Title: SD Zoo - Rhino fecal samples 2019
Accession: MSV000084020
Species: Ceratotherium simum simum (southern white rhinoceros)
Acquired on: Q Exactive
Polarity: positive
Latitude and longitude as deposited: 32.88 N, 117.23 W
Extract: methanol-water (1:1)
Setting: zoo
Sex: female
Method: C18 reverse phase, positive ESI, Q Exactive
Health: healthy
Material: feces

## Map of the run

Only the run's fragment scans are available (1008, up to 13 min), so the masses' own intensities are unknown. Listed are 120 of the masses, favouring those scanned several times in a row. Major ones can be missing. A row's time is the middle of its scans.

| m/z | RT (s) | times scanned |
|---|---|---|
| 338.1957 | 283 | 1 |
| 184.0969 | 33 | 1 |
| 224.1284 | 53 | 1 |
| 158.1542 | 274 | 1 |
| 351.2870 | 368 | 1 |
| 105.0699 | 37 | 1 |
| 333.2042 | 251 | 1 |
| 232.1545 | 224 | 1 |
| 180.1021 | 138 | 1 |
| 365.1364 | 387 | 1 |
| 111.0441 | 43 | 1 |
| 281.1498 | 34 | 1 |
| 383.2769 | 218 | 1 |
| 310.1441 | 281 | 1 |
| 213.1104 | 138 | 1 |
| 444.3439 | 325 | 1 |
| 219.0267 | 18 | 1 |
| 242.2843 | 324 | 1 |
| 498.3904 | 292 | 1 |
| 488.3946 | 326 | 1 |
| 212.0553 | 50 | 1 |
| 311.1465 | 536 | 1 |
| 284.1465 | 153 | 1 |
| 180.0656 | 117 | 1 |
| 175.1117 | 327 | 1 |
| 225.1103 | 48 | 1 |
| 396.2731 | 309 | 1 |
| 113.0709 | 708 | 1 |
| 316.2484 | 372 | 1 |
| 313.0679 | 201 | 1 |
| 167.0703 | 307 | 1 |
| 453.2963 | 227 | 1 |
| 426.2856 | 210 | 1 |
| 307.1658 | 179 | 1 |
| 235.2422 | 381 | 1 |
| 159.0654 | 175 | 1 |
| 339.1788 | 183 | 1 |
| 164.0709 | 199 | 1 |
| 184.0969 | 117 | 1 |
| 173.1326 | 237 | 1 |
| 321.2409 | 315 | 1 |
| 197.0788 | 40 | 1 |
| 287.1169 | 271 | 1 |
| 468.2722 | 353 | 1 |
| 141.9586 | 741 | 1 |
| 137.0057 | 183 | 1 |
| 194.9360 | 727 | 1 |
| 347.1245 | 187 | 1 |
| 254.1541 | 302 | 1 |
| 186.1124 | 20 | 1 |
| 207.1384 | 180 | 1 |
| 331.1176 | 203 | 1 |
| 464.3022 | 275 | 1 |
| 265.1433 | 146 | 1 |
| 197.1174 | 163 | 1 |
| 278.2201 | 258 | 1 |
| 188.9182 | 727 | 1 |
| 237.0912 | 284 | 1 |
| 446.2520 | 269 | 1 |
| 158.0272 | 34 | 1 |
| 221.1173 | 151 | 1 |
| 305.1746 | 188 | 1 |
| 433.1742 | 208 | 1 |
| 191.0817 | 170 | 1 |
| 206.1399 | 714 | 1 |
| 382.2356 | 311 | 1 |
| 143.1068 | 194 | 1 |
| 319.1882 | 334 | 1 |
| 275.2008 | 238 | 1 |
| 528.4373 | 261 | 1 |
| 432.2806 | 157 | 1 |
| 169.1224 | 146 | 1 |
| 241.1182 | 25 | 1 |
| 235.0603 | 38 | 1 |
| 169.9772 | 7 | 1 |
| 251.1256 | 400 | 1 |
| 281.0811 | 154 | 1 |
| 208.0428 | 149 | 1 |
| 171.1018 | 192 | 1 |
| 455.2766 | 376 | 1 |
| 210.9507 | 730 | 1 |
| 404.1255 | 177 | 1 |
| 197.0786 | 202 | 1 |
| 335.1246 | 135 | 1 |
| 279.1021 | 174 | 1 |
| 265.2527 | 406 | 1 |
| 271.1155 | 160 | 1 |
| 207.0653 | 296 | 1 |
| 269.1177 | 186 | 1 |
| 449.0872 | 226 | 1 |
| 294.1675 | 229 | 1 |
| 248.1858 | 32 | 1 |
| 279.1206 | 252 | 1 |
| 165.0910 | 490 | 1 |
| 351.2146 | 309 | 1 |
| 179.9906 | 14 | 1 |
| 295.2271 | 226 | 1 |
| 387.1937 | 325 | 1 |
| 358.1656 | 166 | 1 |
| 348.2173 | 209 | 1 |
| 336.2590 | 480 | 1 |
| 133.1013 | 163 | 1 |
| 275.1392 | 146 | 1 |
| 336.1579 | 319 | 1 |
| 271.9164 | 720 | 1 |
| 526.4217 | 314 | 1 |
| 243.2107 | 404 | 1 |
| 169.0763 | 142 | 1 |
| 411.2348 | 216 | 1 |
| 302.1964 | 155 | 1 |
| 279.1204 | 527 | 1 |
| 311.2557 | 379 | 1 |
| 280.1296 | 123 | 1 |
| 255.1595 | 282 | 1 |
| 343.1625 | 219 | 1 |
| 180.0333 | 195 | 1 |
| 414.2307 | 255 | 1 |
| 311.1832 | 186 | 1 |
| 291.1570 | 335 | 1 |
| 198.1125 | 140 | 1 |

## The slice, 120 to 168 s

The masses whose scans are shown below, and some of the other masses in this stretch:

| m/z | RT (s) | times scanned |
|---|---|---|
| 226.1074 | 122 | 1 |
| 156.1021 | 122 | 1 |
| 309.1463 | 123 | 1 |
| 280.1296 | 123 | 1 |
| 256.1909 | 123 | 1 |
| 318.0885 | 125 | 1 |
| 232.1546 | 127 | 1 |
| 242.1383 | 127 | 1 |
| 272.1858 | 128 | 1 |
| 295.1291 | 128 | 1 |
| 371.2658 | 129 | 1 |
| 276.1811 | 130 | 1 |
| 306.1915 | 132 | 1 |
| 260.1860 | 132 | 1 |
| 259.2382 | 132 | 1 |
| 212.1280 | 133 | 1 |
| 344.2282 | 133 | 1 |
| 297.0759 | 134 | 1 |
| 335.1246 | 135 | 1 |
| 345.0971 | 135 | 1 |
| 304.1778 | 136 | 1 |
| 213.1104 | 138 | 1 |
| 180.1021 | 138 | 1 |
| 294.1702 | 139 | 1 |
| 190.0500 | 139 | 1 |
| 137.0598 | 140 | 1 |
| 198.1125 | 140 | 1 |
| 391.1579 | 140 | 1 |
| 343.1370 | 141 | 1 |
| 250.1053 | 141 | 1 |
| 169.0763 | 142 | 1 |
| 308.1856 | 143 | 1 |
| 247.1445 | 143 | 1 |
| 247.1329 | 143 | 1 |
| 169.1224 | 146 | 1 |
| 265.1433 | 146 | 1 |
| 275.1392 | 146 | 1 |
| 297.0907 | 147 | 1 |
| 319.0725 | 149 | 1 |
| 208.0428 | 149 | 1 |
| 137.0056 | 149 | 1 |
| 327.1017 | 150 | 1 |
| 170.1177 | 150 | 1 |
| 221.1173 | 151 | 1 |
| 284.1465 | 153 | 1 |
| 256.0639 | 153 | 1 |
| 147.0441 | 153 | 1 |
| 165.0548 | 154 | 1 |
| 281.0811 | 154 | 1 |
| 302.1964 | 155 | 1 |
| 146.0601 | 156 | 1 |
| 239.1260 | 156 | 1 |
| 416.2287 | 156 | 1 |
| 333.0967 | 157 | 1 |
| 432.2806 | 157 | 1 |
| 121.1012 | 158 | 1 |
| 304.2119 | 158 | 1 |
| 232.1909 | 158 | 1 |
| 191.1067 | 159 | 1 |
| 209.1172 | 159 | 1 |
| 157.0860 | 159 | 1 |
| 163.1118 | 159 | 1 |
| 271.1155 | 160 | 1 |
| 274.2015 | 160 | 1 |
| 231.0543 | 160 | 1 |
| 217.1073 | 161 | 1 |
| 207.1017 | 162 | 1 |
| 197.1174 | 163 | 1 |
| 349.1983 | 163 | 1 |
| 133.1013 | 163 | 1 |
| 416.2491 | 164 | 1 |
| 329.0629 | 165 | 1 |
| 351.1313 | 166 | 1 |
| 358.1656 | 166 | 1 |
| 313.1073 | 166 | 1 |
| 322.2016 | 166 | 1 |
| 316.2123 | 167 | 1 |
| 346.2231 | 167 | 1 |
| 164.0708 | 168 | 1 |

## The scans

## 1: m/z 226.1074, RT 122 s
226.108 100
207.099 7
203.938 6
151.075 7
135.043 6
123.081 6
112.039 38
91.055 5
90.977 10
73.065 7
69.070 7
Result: Tentative composition C11H16NO4+. Estimated probability 0.74.
Ranked candidates for C11H15NO4 [M+H]+:
  12% CC(O)C(=O)C(C)(C)Oc1ccc(C=N)o1
  88% none of these
Peak assignments:
  69.070 C5H9+
  73.065 C4H9O+
  91.055 C7H7+
  112.039 C5H6NO2+
  123.081 C8H11O+
  135.043 C8H7O2+ (loss of C3H9NO2)
  151.075 C9H11O2+ (loss of C2H5NO2)
  226.108 C11H16NO4+ (precursor)

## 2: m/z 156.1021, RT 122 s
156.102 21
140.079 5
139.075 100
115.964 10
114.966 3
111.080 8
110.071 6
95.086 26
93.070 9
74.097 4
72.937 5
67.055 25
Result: Composition C8H14NO2+; not identified further. Estimated probability 0.99.
Peak assignments:
  67.055 C5H7+ (loss of C3H7NO2)
  93.070 C7H9+ (loss of CH5NO2)
  95.086 C7H11+ (loss of CH3NO2)
  111.080 C7H11O+ (loss of CH3NO)
  139.075 C8H11O2+ (loss of NH3)
  156.102 C8H14NO2+ (precursor)

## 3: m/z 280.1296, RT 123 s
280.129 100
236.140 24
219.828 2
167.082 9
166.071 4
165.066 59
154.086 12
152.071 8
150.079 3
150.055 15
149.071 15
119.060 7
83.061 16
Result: Level 4: C13H17N3O4 | [M+H]+.
Peak assignments:
  83.061 C4H7N2+
  119.060 C7H7N2+
  149.071 C8H9N2O+
  150.055 C8H8NO2+
  152.071 C8H10NO2+
  154.086 C8H12NO2+
  165.066 C8H9N2O2+
  167.082 C8H11N2O2+
  236.140 C12H18N3O2+ (loss of CO2)
  280.129 C13H18N3O4+ (precursor)

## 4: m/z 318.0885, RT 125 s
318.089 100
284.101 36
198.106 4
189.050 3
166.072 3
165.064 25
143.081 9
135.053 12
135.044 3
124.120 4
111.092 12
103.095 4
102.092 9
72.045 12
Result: Mass differences fit H2S to 284.101. Small ions: 143.081 C6H11N2O2+, 111.092 C6H11N2+, 102.092 C5H12NO+, 72.045 C3H6NO+.

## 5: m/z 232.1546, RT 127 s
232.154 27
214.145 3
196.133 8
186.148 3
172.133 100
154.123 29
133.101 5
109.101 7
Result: Composition C11H22NO4+; not identified further. Estimated probability 1.00.
Peak assignments:
  109.101 C8H13+
  133.101 C10H13+
  154.123 C9H16NO+ (loss of C2H6O3)
  172.133 C9H18NO2+ (loss of C2H4O2)
  196.133 C11H18NO2+ (loss of 2 H2O)
  232.154 C11H22NO4+ (precursor)

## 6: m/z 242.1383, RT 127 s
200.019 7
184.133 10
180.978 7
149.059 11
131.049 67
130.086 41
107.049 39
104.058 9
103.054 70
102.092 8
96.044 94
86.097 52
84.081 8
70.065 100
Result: Tentative formulas, best first: C12H20NO4+ 0.51. If C12H20NO4+: peaks explained: 184.133 C10H18NO2+, 149.059 C9H9O2+, 131.049 C9H7O+, 130.086 C6H12NO2+, 107.049 C7H7O+, 103.054 C8H7+, 102.092 C5H12NO+, 96.044 C5H6NO+, 86.097 C5H12N+, 84.081 C5H10N+, 70.065 C4H8N+.

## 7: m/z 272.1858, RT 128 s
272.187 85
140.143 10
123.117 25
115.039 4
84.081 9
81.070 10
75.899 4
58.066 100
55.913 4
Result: Likely formula C14H25NO4 ([M+H]+, ion C14H26NO4+). Estimated probability 0.98. Likely class: Fatty Acyls.
Ranked candidates for C14H25NO4 [M+H]+:
  25% COC(=O)CCC(=O)OC1CC(C)(C)NC(C)(C)C1
  23% CC1(C)CC(OC(=O)CCCC(=O)O)CC(C)(C)N1
  4% CC(CC(=O)OC1CC(C)(C)NC(C)(C)C1)C(=O)O
  48% none of these
Peak assignments:
  58.066 C3H8N+
  81.070 C6H9+
  84.081 C5H10N+
  123.117 C9H15+
  140.143 C9H18N+
  272.187 C14H26NO4+ (precursor)

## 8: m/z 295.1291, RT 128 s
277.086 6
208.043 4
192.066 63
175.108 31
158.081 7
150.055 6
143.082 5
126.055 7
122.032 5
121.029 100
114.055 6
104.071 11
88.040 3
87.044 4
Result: Likely formula C14H18N2O5 ([M+H]+, ion C14H19N2O5+). Estimated probability 1.00. Likely class: Carboxylic acids and derivatives.
Peak assignments:
  87.044 C4H7O2+
  104.071 C4H10NO2+
  114.055 C5H8NO2+
  121.029 C7H5O2+
  126.055 C6H8NO2+
  143.082 C6H11N2O2+
  150.055 C8H8NO2+
  158.081 C7H12NO3+
  175.108 C7H15N2O3+
  192.066 C10H10NO3+

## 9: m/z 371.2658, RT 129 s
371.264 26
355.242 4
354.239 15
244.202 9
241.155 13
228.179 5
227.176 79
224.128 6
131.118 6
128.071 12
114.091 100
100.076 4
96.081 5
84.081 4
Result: Likely formula C18H34N4O4 ([M+H]+, ion C18H35N4O4+). Estimated probability 0.96. Likely class: Fatty Acyls.
Ranked candidates for C18H34N4O4 [M+H]+:
  22% NC(=O)CCCCCNC(=O)CCCCCNC(=O)CCCCC(N)=O (in silico)
  78% none of these
Peak assignments:
  96.081 C6H10N+
  114.091 C6H12NO+
  128.071 C6H10NO2+
  131.118 C6H15N2O+
  224.128 C12H18NO3+
  227.176 C12H23N2O2+
  241.155 C12H21N2O3+
  244.202 C12H26N3O2+
  354.239 C18H32N3O4+ (loss of NH3)
  371.264 C18H35N4O4+ (precursor)

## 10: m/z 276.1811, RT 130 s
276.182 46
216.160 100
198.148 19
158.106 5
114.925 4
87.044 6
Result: Composition C13H26NO5+; not identified further. Estimated probability 0.97.
Peak assignments:
  87.044 C4H7O2+
  198.148 C11H20NO2+ (loss of C2H6O3)
  216.160 C11H22NO3+ (loss of C2H4O2)
  276.182 C13H26NO5+ (precursor)

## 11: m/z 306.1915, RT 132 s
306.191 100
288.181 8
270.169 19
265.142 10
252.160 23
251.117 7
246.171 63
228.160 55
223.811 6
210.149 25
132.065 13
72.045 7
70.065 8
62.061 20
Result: Likely formula C14H27NO6 ([M+H]+, ion C14H28NO6+). Estimated probability 0.98.
Peak assignments:
  62.061 C2H8NO+
  70.065 C4H8N+
  72.045 C3H6NO+
  132.065 C5H10NO3+
  210.149 C12H20NO2+
  228.160 C12H22NO3+ (loss of C2H6O3)
  246.171 C12H24NO4+ (loss of C2H4O2)
  252.160 C14H22NO3+ (loss of 3 H2O)
  288.181 C14H26NO5+ (loss of H2O)
  306.191 C14H28NO6+ (precursor)

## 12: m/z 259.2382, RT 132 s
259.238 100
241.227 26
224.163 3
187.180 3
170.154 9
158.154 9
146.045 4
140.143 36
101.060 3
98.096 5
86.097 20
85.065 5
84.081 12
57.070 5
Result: Likely formula C14H30N2O2 ([M+H]+, ion C14H31N2O2+). Estimated probability 0.84.
Peak assignments:
  57.070 C4H9+
  84.081 C5H10N+
  85.065 C5H9O+
  86.097 C5H12N+
  98.096 C6H12N+
  101.060 C5H9O2+
  140.143 C9H18N+
  158.154 C9H20NO+
  170.154 C10H20NO+ (loss of C4H11NO)
  187.180 C10H23N2O+ (loss of C4H8O)
  241.227 C14H29N2O+ (loss of H2O)
  259.238 C14H31N2O2+ (precursor)

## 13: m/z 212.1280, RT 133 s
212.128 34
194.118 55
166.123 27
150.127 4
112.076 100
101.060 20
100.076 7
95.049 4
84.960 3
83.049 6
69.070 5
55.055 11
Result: Composition C11H18NO3+; not identified further. Estimated probability 1.00.
Peak assignments:
  55.055 C4H7+
  69.070 C5H9+
  83.049 C5H7O+
  95.049 C6H7O+
  100.076 C5H10NO+
  101.060 C5H9O2+
  112.076 C6H10NO+
  166.123 C10H16NO+ (loss of CH2O2)
  194.118 C11H16NO2+ (loss of H2O)
  212.128 C11H18NO3+ (precursor)

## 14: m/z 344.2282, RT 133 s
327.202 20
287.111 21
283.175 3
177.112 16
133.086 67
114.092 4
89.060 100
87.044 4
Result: [M+NH4]+ of C14H30O8: heptaethylene glycol, OCCOCCOCCOCCOCCOCCOCCO. Estimated probability 0.94. Likely class: Organooxygen compounds.
Ranked candidates for C14H30O8 [M+NH4]+:
  94% heptaethylene glycol, OCCOCCOCCOCCOCCOCCOCCO
  6% none of these
Peak assignments:
  89.060 C4H9O2+ (*CCOCCO)
  133.086 C6H13O3+ (*CCOCCOCCO)
  177.112 C8H17O4+ (*CCOCCOCCOCCO)
  327.202 C14H31O8+ (loss of NH3)

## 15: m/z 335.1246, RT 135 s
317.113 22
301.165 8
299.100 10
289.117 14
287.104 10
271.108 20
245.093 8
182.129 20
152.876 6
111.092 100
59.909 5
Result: Tentative composition C16H19N2O6+. A better scan would help confirm this. Estimated probability 0.71.
Peak assignments:
  111.092 C6H11N2+
  245.093 C13H13N2O3+ (loss of C3H6O3)
  271.108 C15H15N2O3+ (loss of CH2O2 + H2O)
  287.104 C15H15N2O4+ (loss of CH4O2)
  317.113 C16H17N2O5+ (loss of H2O)

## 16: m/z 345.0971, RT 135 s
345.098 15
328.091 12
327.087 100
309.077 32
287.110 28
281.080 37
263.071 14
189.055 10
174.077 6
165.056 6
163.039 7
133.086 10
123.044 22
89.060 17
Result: Likely formula C18H16O7 ([M+H]+, ion C18H17O7+). Estimated probability 0.90.
Peak assignments:
  89.060 C4H9O2+
  123.044 C7H7O2+
  163.039 C9H7O3+
  165.056 C9H9O3+
  189.055 C11H9O3+
  263.071 C17H11O3+
  281.080 C17H13O4+ (loss of CH2O2 + H2O)
  309.077 C18H13O5+ (loss of 2 H2O)
  327.087 C18H15O6+ (loss of H2O)
  345.098 C18H17O7+ (precursor)

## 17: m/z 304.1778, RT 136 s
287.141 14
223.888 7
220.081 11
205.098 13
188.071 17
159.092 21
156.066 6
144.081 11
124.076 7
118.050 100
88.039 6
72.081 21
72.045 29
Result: Tentative composition C14H26NO6+. Estimated probability 0.62.
Ranked candidates for C14H25NO6 [M+H]+:
  23% CC(C)(C)OC(=O)CN(CC(=O)O)CC(=O)OC(C)(C)C
  77% none of these
Peak assignments:
  72.045 C3H6NO+
  72.081 C4H10N+
  88.039 C3H6NO2+
  118.050 C4H8NO3+
  124.076 C7H10NO+
  144.081 C10H10N+
  156.066 C7H10NO3+
  188.071 C11H10NO2+
  220.081 C8H14NO6+ (loss of C6H12)

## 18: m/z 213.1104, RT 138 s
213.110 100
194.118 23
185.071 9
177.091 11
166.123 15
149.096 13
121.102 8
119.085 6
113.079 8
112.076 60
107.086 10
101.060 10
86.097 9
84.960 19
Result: Small ions: 119.085 C9H11+, 107.086 C8H11+, 101.060 C5H9O2+.

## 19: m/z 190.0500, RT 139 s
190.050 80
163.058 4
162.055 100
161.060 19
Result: Likely formula C10H7NO3 ([M+H]+, ion C10H8NO3+). Estimated probability 0.96.
Ranked candidates for C10H7NO3 [M+H]+:
  41% Kynurenic acid, O=C(O)c1cc(=O)c2ccccc2[nH]1
  4% (8-hydroxyquinolin-2-yl) formate, O=COc1ccc2cccc(O)c2n1
  3% 8-hydroxy-2-quinolinecarboxylic acid, O=C(O)c1ccc2cccc(O)c2n1
  52% none of these
Peak assignments:
  162.055 C9H8NO2+ (loss of CO)
  190.050 C10H8NO3+ (precursor)

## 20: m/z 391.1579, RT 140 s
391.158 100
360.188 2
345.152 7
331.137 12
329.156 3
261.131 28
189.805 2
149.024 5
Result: Likely formula C15H28O10 ([M+Na]+, ion C15H28NaO10+). A better scan would help confirm this. Estimated probability 0.70.
Ranked candidates for C15H28O10 [M+Na]+:
  28% COC(=O)COCCOCCOCCOCCOCCOCC(=O)O
  72% none of these
Peak assignments:
  149.024 C8H5O3+
  261.131 C10H22NaO6+
  331.137 C13H24NaO8+ (loss of C2H4O2)
  345.152 C14H26NaO8+ (loss of CH2O2)
  391.158 C15H28NaO10+ (precursor)

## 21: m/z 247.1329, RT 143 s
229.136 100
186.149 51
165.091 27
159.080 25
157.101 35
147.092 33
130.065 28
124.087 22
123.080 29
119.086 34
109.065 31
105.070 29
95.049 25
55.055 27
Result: Composition C15H19O3+; not identified further. Estimated probability 0.98.
Ranked candidates for C15H18O3 [M+H]+:
  7% C=C1C(=O)OC2CC(C)C3CC(=O)C(C)=C3CC12
  5% Leucodin, CC1=CC(=O)C2=C(C)CCC3C(C)C(=O)OC3C12
  88% none of these
Peak assignments:
  55.055 C4H7+
  95.049 C6H7O+
  105.070 C8H9+
  109.065 C7H9O+
  119.086 C9H11+
  123.080 C8H11O+
  157.101 C12H13+ (loss of C3H6O3)
  159.080 C11H11O+ (loss of C4H8O2)
  165.091 C10H13O2+ (loss of C5H6O)

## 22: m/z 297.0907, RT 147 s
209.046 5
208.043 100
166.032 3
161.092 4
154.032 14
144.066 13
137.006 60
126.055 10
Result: Likely formula C13H16N2O4S ([M+H]+, ion C13H17N2O4S+). Estimated probability 0.86.
Ranked candidates for C13H16N2O4S [M+H]+:
  14% O=C(O)CCNC(=O)CCNC(=S)c1ccc(O)cc1 (in silico)
  86% none of these
Peak assignments:
  126.055 C6H8NO2+
  137.006 C7H5OS+
  144.066 C6H10NO3+
  154.032 C7H8NOS+
  208.043 C10H10NO2S+ (loss of C3H7NO2)

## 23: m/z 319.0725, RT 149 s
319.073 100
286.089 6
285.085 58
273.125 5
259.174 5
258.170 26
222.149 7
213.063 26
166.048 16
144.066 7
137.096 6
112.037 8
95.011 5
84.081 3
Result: Elutes with scan 22, and the two masses fit one molecule, C13H16N2O4S, as [M+H]+ there and [M+Na]+ here. So this ion is probably C13H16N2NaO4S+.
Peak assignments:
  84.081 C5H10N+
  95.011 C3H4NaO2+
  112.037 C3H7NNaO2+
  137.096 C9H13O+
  144.066 C6H10NO3+
  166.048 C6H9NNaO3+
  213.063 C10H10N2NaO2+
  285.085 C13H14N2NaO4+ (loss of H2S)
  319.073 C13H16N2NaO4S+ (precursor)

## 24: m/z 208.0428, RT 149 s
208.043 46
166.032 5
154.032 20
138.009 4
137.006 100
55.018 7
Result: Tentative composition C10H10NO2S+. Estimated probability 0.63.
Peak assignments:
  55.018 C3H3O+
  137.006 C7H5OS+ (loss of C3H5NO)
  154.032 C7H8NOS+ (loss of C3H2O)
  166.032 C8H8NOS+ (loss of C2H2O)
  208.043 C10H10NO2S+ (precursor)

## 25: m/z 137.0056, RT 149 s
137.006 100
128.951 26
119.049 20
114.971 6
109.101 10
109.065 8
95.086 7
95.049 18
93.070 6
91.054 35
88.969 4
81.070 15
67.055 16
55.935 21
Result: Unknown.

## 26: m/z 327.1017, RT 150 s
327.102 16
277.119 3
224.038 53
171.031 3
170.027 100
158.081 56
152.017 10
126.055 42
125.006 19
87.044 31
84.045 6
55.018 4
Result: Small ions: 158.081 C7H12NO3+, 126.055 C6H8NO2+, 87.044 C4H7O2+, 84.045 C4H6NO+. Tentative formulas, best first: C14H19N2O5S+ 0.17.

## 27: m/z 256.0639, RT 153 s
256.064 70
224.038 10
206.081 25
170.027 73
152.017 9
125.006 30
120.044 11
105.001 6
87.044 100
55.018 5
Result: Likely formula C11H13NO4S ([M+H]+, ion C11H14NO4S+). Estimated probability 0.89.
Ranked candidates for C11H13NO4S [M+H]+:
  7% COC(=O)CCSc1cc(C(=O)O)cc(C)n1
  4% COC(=O)CCSc1ccc(C(=O)O)c(C)n1
  3% 3-[(2-methoxycarbonyl-4-pyridinyl)sulfanyl]butanoic acid, COC(=O)c1cc(SC(C)CC(=O)O)ccn1
  86% none of these
Peak assignments:
  55.018 C3H3O+
  87.044 C4H7O2+
  105.001 C3H5O2S+
  120.044 C7H6NO+
  125.006 C6H5OS+
  152.017 C7H6NOS+
  170.027 C7H8NO2S+ (loss of C4H6O2)
  206.081 C11H12NO3+ (loss of H2OS)
  224.038 C10H10NO3S+ (loss of CH4O)
  256.064 C11H14NO4S+ (precursor)

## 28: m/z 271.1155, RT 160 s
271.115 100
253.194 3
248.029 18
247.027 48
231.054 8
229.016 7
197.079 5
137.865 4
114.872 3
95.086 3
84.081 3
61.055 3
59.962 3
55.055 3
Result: Small ions: 95.086 C7H11+, 84.081 C5H10N+, 55.055 C4H7+.

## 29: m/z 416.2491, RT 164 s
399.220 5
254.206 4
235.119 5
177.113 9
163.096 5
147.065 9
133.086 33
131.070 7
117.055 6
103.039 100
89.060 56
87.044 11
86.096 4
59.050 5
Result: Likely formula C17H34O10 ([M+NH4]+, ion C17H38NO10+). Estimated probability 0.93.
Ranked candidates for C17H34O10 [M+NH4]+:
  37% COC(=O)COCCOCCOCCOCCOCCOCCOCCO
  7% O=C(O)CCOCCOCCOCCOCCOCCOCCOCCO
  56% none of these
Peak assignments:
  59.050 C3H7O+
  87.044 C4H7O2+
  89.060 C4H9O2+
  103.039 C4H7O3+
  117.055 C5H9O3+
  131.070 C6H11O3+
  133.086 C6H13O3+
  147.065 C6H11O4+
  163.096 C7H15O4+
  177.113 C8H17O4+

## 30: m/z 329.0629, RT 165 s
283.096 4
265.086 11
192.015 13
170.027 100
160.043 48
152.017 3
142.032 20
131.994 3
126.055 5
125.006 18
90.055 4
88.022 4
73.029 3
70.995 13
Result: Tentative formulas, best first: C13H17N2O4S2+ 0.70. Top candidate: [M+H]+ of C13H16N2O4S2. If C13H17N2O4S2+: fragments: 192.015 C6H10NO2S2+, 170.027 C7H8NO2S+, 160.043 C6H10NO2S+, 142.032 C6H8NOS+, 126.055 C6H8NO2+, 125.006 C6H5OS+, 90.055 C3H8NO2+, 70.995 C3H3S+.

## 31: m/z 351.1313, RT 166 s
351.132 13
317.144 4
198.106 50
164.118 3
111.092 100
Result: Small ions: 111.092 C6H11N2+. Tentative formulas, best first: C16H23N4OS2+ 0.12.

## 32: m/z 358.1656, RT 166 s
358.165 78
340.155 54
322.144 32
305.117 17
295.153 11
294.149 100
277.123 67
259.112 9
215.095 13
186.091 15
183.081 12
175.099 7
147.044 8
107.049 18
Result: Composition C20H24NO5+; not identified further. Estimated probability 0.91.
Peak assignments:
  107.049 C7H7O+
  147.044 C9H7O2+
  183.081 C13H11O+
  186.091 C12H12NO+
  215.095 C13H13NO2+•
  259.112 C19H15O+
  277.123 C19H17O2+
  294.149 C19H20NO2+ (loss of CH2O2 + H2O)
  305.117 C20H17O3+ (loss of 2 H2O + NH3)
  322.144 C20H20NO3+ (loss of 2 H2O)
  340.155 C20H22NO4+ (loss of H2O)
  358.165 C20H24NO5+ (precursor)

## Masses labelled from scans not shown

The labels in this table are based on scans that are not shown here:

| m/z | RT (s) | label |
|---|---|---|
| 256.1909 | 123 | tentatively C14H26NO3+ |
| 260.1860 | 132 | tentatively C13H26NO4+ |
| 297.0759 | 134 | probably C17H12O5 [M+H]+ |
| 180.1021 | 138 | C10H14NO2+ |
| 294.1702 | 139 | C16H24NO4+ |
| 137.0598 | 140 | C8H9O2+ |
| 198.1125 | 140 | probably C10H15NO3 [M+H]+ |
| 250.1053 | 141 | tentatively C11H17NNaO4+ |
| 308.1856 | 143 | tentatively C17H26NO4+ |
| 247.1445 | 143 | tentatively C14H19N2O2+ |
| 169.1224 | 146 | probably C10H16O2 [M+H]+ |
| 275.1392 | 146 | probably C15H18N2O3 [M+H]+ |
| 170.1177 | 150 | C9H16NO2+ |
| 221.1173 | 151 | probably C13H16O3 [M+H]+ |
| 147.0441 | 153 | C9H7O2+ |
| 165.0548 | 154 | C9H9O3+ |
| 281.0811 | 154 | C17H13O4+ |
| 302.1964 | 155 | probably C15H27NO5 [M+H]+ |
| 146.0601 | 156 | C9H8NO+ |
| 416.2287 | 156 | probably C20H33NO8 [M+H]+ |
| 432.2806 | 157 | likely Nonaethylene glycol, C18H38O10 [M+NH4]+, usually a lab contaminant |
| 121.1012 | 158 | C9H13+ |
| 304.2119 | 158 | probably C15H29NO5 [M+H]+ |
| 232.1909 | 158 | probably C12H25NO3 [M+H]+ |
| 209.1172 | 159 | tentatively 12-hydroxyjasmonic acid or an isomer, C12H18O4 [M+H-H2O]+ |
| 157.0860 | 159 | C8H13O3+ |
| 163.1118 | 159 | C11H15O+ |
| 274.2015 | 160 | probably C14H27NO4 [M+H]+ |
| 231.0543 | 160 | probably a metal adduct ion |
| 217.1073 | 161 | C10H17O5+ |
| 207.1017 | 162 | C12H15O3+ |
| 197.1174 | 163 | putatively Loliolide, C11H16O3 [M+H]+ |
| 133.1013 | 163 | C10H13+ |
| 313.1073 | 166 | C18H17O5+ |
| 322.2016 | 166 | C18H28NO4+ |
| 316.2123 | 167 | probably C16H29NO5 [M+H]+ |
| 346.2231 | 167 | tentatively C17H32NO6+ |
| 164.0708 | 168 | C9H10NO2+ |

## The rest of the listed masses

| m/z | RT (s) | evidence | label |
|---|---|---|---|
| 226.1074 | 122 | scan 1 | tentatively C11H16NO4+ |
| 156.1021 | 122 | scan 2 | C8H14NO2+ |
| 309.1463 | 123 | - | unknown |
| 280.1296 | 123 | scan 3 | probably C13H17N3O4 [M+H]+ |
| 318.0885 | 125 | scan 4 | unknown |
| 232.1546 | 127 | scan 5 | C11H22NO4+ |
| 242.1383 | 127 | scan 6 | unknown |
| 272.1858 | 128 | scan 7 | probably C14H25NO4 [M+H]+ |
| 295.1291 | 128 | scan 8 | probably C14H18N2O5 [M+H]+ |
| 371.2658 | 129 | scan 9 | probably C18H34N4O4 [M+H]+ |
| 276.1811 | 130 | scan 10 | C13H26NO5+ |
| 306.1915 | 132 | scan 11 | probably C14H27NO6 [M+H]+ |
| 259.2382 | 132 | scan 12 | probably C14H30N2O2 [M+H]+ |
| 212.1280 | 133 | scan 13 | C11H18NO3+ |
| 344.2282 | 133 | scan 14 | heptaethylene glycol, C14H30O8 [M+NH4]+, usually a lab contaminant |
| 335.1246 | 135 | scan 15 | tentatively C16H19N2O6+ |
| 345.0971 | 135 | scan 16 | probably C18H16O7 [M+H]+ |
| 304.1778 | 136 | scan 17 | tentatively C14H26NO6+ |
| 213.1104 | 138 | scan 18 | unknown |
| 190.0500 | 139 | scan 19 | probably C10H7NO3 [M+H]+ |
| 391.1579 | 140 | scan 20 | probably C15H28O10 [M+Na]+ |
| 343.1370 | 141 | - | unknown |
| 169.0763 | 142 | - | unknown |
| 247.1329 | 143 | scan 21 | C15H19O3+ |
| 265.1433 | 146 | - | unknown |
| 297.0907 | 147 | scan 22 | probably C13H16N2O4S [M+H]+ |
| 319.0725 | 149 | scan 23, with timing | probably [M+Na]+ of the molecule that gives 297.0907 (C13H16N2O4S) |
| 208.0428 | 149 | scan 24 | tentatively C10H10NO2S+ |
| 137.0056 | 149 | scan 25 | unknown |
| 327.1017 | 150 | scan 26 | unknown |
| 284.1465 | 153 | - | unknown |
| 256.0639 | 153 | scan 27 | probably C11H13NO4S [M+H]+ |
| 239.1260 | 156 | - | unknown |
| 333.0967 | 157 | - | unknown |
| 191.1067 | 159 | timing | probably [M+H-2H2O]+ of the molecule that gives 209.1172 (tentatively 12-hydroxyjasmonic acid or an isomer) |
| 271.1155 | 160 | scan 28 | unknown |
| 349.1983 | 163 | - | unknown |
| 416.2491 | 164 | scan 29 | probably C17H34O10 [M+NH4]+ |
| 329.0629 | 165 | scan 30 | unknown |
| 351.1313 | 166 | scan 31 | unknown |
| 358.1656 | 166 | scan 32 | C20H24NO5+ |

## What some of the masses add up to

- At 147 s, 2 masses probably come from one molecule, C13H16N2O4S: 297.0907 [M+H]+ and 319.0725 [M+Na]+.
- At 159 s, 2 masses probably come from one molecule, tentatively 12-hydroxyjasmonic acid or an isomer (C12H18O4): 209.1172 [M+H-H2O]+ and 191.1067 [M+H-2H2O]+.